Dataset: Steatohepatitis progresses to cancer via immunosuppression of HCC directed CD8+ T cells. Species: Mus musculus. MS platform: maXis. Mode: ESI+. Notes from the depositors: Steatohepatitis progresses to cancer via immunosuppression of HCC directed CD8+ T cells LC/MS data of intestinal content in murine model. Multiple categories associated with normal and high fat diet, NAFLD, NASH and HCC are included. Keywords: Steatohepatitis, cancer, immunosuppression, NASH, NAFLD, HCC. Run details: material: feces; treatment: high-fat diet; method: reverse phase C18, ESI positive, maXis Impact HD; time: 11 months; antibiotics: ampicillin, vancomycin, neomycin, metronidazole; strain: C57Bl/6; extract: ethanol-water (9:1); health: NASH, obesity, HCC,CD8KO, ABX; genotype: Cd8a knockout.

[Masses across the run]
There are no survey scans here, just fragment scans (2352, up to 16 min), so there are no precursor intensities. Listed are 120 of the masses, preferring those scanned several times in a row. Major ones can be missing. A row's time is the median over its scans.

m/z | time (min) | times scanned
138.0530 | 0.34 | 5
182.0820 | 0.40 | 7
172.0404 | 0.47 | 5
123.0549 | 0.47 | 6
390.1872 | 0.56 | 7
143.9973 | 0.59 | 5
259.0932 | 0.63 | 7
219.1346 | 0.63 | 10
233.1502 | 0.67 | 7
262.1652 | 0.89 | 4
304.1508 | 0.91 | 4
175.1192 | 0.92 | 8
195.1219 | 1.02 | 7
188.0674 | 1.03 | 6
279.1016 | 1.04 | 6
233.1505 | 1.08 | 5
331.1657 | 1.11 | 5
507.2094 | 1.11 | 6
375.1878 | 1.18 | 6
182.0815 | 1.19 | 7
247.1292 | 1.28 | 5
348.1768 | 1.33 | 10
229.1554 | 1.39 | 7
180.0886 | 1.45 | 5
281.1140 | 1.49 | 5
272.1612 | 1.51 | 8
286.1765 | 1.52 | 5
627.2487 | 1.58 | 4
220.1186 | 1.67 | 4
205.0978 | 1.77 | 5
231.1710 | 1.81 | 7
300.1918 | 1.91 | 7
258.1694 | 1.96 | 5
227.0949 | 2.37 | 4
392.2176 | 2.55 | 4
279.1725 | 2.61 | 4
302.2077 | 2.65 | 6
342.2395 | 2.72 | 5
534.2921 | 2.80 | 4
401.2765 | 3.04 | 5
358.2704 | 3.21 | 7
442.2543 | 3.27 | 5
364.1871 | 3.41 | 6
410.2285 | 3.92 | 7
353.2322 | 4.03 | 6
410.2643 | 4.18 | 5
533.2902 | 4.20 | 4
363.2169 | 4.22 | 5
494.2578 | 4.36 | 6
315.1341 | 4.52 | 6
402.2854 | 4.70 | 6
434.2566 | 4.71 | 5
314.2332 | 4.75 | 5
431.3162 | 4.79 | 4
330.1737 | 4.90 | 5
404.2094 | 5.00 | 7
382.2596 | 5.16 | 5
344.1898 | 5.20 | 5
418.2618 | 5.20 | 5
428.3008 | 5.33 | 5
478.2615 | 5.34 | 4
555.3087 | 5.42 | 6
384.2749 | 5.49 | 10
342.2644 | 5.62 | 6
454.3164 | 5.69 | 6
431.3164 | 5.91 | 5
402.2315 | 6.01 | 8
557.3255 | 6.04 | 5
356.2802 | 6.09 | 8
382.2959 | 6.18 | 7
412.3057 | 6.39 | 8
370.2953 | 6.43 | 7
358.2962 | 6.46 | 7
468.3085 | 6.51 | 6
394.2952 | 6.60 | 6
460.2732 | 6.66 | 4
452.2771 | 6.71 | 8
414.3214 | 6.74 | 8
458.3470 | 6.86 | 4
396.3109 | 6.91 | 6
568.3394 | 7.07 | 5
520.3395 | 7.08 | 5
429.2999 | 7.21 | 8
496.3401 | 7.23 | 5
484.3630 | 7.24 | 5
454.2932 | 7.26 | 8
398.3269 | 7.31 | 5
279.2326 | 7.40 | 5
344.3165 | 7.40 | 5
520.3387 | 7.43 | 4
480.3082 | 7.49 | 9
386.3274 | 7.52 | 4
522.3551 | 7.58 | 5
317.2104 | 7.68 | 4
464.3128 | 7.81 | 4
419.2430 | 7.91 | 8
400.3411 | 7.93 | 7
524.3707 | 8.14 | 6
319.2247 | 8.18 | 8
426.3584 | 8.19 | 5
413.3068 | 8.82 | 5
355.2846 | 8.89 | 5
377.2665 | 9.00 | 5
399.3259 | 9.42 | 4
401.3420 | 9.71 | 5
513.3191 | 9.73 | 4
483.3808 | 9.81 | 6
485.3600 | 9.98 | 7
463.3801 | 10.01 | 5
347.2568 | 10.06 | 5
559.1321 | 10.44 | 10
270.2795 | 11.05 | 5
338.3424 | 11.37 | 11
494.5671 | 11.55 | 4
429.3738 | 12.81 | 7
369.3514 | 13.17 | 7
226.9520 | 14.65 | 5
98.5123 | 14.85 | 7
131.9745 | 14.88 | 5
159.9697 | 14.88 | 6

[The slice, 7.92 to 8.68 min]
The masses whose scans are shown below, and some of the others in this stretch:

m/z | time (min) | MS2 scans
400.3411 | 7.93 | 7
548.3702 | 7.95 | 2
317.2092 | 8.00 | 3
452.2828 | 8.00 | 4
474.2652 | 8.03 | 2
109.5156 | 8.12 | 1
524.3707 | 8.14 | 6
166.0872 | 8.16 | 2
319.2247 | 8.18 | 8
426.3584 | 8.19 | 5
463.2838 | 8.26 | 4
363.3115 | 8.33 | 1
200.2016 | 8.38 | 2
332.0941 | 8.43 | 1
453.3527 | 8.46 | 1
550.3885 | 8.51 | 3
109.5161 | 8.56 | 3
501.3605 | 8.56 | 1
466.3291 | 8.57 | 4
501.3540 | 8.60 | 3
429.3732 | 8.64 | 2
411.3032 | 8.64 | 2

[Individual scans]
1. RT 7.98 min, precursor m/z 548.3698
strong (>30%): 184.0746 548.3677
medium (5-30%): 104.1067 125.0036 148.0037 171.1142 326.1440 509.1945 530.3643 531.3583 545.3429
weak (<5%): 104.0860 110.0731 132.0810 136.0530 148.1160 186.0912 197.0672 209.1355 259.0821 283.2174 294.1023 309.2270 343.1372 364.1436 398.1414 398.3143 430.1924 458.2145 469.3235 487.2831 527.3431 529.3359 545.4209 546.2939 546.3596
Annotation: Fragments are those of a lysophosphatidylcholine. Mass fits LPC 20:2, C28H54NO7P, as [M+H]+. Double-bond position and branching are not determined.

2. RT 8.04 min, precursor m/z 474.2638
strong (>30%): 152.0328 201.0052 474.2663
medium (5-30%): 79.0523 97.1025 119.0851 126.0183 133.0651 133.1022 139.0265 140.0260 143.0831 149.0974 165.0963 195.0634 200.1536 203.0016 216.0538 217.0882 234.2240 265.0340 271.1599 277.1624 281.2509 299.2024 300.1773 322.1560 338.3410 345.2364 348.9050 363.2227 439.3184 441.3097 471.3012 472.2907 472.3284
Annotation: Ion C25H41NNaO4S+, likely [M+Na]+ of C25H41NO4S; structure open. Estimated probability 0.76. Class: Prenol lipids. This scan alone may not settle the call.
Structure candidates for C25H41NO4S [M+Na]+, most likely first:
CC(=O)NC(CS(=O)CC=C(C)CCC=C(C)CCC=C(C)CCC=C(C)C)C(=O)O 35%
other 65%

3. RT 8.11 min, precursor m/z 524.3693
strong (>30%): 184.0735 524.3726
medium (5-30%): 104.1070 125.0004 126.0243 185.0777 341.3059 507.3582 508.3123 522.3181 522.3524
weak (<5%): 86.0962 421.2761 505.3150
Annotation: Fragments: 341.3059 C21H41O3+, 184.0735 C5H15NO4P+. [M+H]+ of LPC 18:0, C26H54NO7P (rule-based lipid annotation).

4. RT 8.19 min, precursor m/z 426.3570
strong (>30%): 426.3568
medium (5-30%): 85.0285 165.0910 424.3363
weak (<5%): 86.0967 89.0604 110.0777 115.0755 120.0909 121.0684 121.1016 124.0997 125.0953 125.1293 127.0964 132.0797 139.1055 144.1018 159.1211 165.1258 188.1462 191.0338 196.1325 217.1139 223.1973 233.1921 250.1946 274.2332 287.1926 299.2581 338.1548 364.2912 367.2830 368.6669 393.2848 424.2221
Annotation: [M+H]+ of CAR 18:1, C25H47NO4 (rule-based lipid annotation).

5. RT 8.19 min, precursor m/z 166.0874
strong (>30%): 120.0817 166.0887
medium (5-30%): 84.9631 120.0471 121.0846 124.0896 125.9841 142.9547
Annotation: Precursor loses CH2O2 to 120.0817. [M+H]+ of C9H11NO2, probably Phenylalanine, NC(Cc1ccccc1)C(=O)O. Estimated probability 0.83. Class: Carboxylic acids and derivatives. This scan alone may not settle the call.
Structure candidates for C9H11NO2 [M+H]+, most likely first:
Phenylalanine, NC(Cc1ccccc1)C(=O)O 83%
other 17%

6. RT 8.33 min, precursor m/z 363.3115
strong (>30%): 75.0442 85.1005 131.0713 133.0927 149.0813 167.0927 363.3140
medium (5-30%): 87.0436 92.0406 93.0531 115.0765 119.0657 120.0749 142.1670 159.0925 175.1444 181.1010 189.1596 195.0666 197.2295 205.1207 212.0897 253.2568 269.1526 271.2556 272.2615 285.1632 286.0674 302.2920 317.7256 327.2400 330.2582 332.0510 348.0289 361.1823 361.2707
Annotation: By mass alone: 93.0531 C3H9O3+, 87.0436 C4H7O2+, 85.1005 C6H13+, 75.0442 C3H7O2+. Ranked ion formulas (unconfirmed): C20H43O5+ 0.42. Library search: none.

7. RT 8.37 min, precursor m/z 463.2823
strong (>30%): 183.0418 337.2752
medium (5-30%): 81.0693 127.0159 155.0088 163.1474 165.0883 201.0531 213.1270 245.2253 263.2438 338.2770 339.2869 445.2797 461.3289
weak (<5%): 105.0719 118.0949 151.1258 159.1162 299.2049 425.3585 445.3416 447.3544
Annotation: [M+H]+ of C23H43O7P; probably CCCCCC=CCC=CCCCCCCCC(=O)OCC(O)COP(=O)(O)OCC or a near isomer. Estimated probability 0.72.

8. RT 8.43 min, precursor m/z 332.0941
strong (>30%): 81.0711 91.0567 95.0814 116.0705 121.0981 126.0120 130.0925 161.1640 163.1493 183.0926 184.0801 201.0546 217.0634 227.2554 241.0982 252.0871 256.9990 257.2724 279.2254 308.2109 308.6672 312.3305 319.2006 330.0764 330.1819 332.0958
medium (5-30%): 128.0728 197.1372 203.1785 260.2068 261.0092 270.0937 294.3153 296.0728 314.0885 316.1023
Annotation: Precursor loses 2 H2O to 296.0728. Ion formula probably C11H19NNaO9+. Another ion of the same compound would help confirm this.

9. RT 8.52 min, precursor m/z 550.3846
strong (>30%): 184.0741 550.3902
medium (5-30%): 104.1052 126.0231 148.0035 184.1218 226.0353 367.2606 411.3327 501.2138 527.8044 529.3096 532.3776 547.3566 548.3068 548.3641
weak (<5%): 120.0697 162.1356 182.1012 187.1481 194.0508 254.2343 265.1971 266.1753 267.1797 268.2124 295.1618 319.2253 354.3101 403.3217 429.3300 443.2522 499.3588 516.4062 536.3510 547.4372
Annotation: Peaks explained: 532.3776 C28H55NO6P+, 367.2606 C18H40O5P+, 187.1481 C14H19+, 104.1052 C5H14NO+. Ion C28H57NO7P+, likely [M+H]+ of C28H56NO7P; structure open. Estimated probability 0.83. Class: Glycerophospholipids.

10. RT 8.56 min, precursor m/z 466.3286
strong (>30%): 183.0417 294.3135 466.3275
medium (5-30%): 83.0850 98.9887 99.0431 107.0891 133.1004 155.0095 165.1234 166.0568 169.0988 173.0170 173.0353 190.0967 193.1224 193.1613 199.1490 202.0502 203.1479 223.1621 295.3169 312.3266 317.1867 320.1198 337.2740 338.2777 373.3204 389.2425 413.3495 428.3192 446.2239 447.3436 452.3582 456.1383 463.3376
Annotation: Tentatively the lipid LPE O-18:1 (C23H48NO6P, [M+H]+). This scan alone may not settle the call. Estimated probability 0.68.

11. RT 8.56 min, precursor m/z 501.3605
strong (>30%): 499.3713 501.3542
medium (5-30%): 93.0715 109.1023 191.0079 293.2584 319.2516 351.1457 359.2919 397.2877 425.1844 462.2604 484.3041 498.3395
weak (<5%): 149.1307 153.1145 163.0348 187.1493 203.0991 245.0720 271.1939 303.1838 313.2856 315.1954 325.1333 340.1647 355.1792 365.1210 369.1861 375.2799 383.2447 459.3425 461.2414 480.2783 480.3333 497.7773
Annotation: By mass alone: 109.1023 C8H13+, 93.0715 C7H9+. No confident formula. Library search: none.

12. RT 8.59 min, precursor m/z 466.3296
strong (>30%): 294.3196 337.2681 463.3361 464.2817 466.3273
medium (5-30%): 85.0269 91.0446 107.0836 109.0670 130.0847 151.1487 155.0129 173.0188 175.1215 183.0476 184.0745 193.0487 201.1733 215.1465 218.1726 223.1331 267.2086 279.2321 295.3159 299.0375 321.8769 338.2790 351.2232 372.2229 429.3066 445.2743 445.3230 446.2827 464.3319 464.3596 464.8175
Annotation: Ion formula C23H49NO6P+; adduct and structure open. This scan alone may not settle the call.

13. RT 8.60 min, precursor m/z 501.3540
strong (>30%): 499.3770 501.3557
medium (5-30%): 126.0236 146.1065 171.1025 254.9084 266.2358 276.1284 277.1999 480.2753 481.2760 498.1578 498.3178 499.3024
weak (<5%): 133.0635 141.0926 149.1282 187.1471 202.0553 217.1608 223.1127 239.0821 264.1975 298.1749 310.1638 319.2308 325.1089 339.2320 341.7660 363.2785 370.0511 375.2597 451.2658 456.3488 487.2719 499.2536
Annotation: Ion formula probably C29H50NaO5+. Another ion of the same compound would help confirm this.

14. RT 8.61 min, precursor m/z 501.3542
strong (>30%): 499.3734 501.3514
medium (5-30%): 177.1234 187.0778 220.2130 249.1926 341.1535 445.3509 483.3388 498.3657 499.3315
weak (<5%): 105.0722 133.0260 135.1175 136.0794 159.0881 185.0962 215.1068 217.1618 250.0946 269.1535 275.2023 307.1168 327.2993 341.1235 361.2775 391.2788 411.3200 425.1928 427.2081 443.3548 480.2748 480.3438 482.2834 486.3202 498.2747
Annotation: Ion formula probably C29H50NaO5+. Another ion of the same compound would help confirm this.

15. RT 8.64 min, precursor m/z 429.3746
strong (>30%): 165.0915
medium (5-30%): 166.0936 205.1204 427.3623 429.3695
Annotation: Ion C29H49O2+, likely [M+H]+ of C29H48O2; structure open. Estimated probability 0.79. Class: Prenol lipids. This scan alone may not settle the call.
Structure candidates for C29H48O2 [M+H]+, most likely first:
Cc1c(C)c2c(c(C)c1O)CCC(C)(C=CCC(C)CCCC(C)CCCC(C)C)O2 17%
Cc1c(C)c2c(c(C)c1O)CCC(C)(CCCC(C)CCCC(C)CCC1CC1C)O2 5%
C=C(C)C(CCC(C)CCCC(C)C)CCC1(C)CCc2c(C)c(O)c(C)c(C)c2O1 4%
CCCCCCCCCCCCCC=CCC1(C)CCc2c(C)c(O)c(C)c(C)c2O1 3%
other 71%

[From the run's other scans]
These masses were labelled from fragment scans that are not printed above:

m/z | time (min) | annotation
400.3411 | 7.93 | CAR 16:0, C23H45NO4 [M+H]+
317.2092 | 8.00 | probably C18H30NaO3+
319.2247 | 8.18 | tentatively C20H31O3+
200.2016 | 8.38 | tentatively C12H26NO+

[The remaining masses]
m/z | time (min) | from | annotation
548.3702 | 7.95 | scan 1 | LPC 20:2, C28H54NO7P [M+H]+
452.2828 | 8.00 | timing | probably [M+H]+ of the molecule that gives 474.2652 (C25H41NO4S)
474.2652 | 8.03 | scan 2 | probably C25H41NO4S [M+Na]+
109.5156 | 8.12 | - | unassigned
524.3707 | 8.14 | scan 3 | LPC 18:0, C26H54NO7P [M+H]+
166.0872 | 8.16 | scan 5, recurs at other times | likely Phenylalanine, C9H11NO2 [M+H]+ (perhaps background, or a peak's tail)
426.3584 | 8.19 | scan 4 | CAR 18:1, C25H47NO4 [M+H]+
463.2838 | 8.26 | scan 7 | likely CCCCCC=CCC=CCCCCCCCC(=O)OCC(O)COP(=O)(O)OCC or an isomer, C23H43O7P [M+H]+
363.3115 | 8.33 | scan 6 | unassigned
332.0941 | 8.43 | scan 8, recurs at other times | tentatively C11H19NNaO9+ (perhaps background, or a peak's tail)
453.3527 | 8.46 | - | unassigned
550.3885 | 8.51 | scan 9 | probably C28H56NO7P [M+H]+
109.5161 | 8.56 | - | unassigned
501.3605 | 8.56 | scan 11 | unassigned
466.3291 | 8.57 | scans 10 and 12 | tentatively LPE O-18:1, C23H48NO6P [M+H]+
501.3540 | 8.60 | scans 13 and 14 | tentatively C29H50NaO5+
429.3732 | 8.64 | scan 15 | probably C29H48O2 [M+H]+
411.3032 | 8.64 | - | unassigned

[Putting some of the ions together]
- At 8.03 min, 2 masses probably come from one molecule, C25H41NO4S: 474.2652 [M+Na]+ and 452.2828 [M+H]+.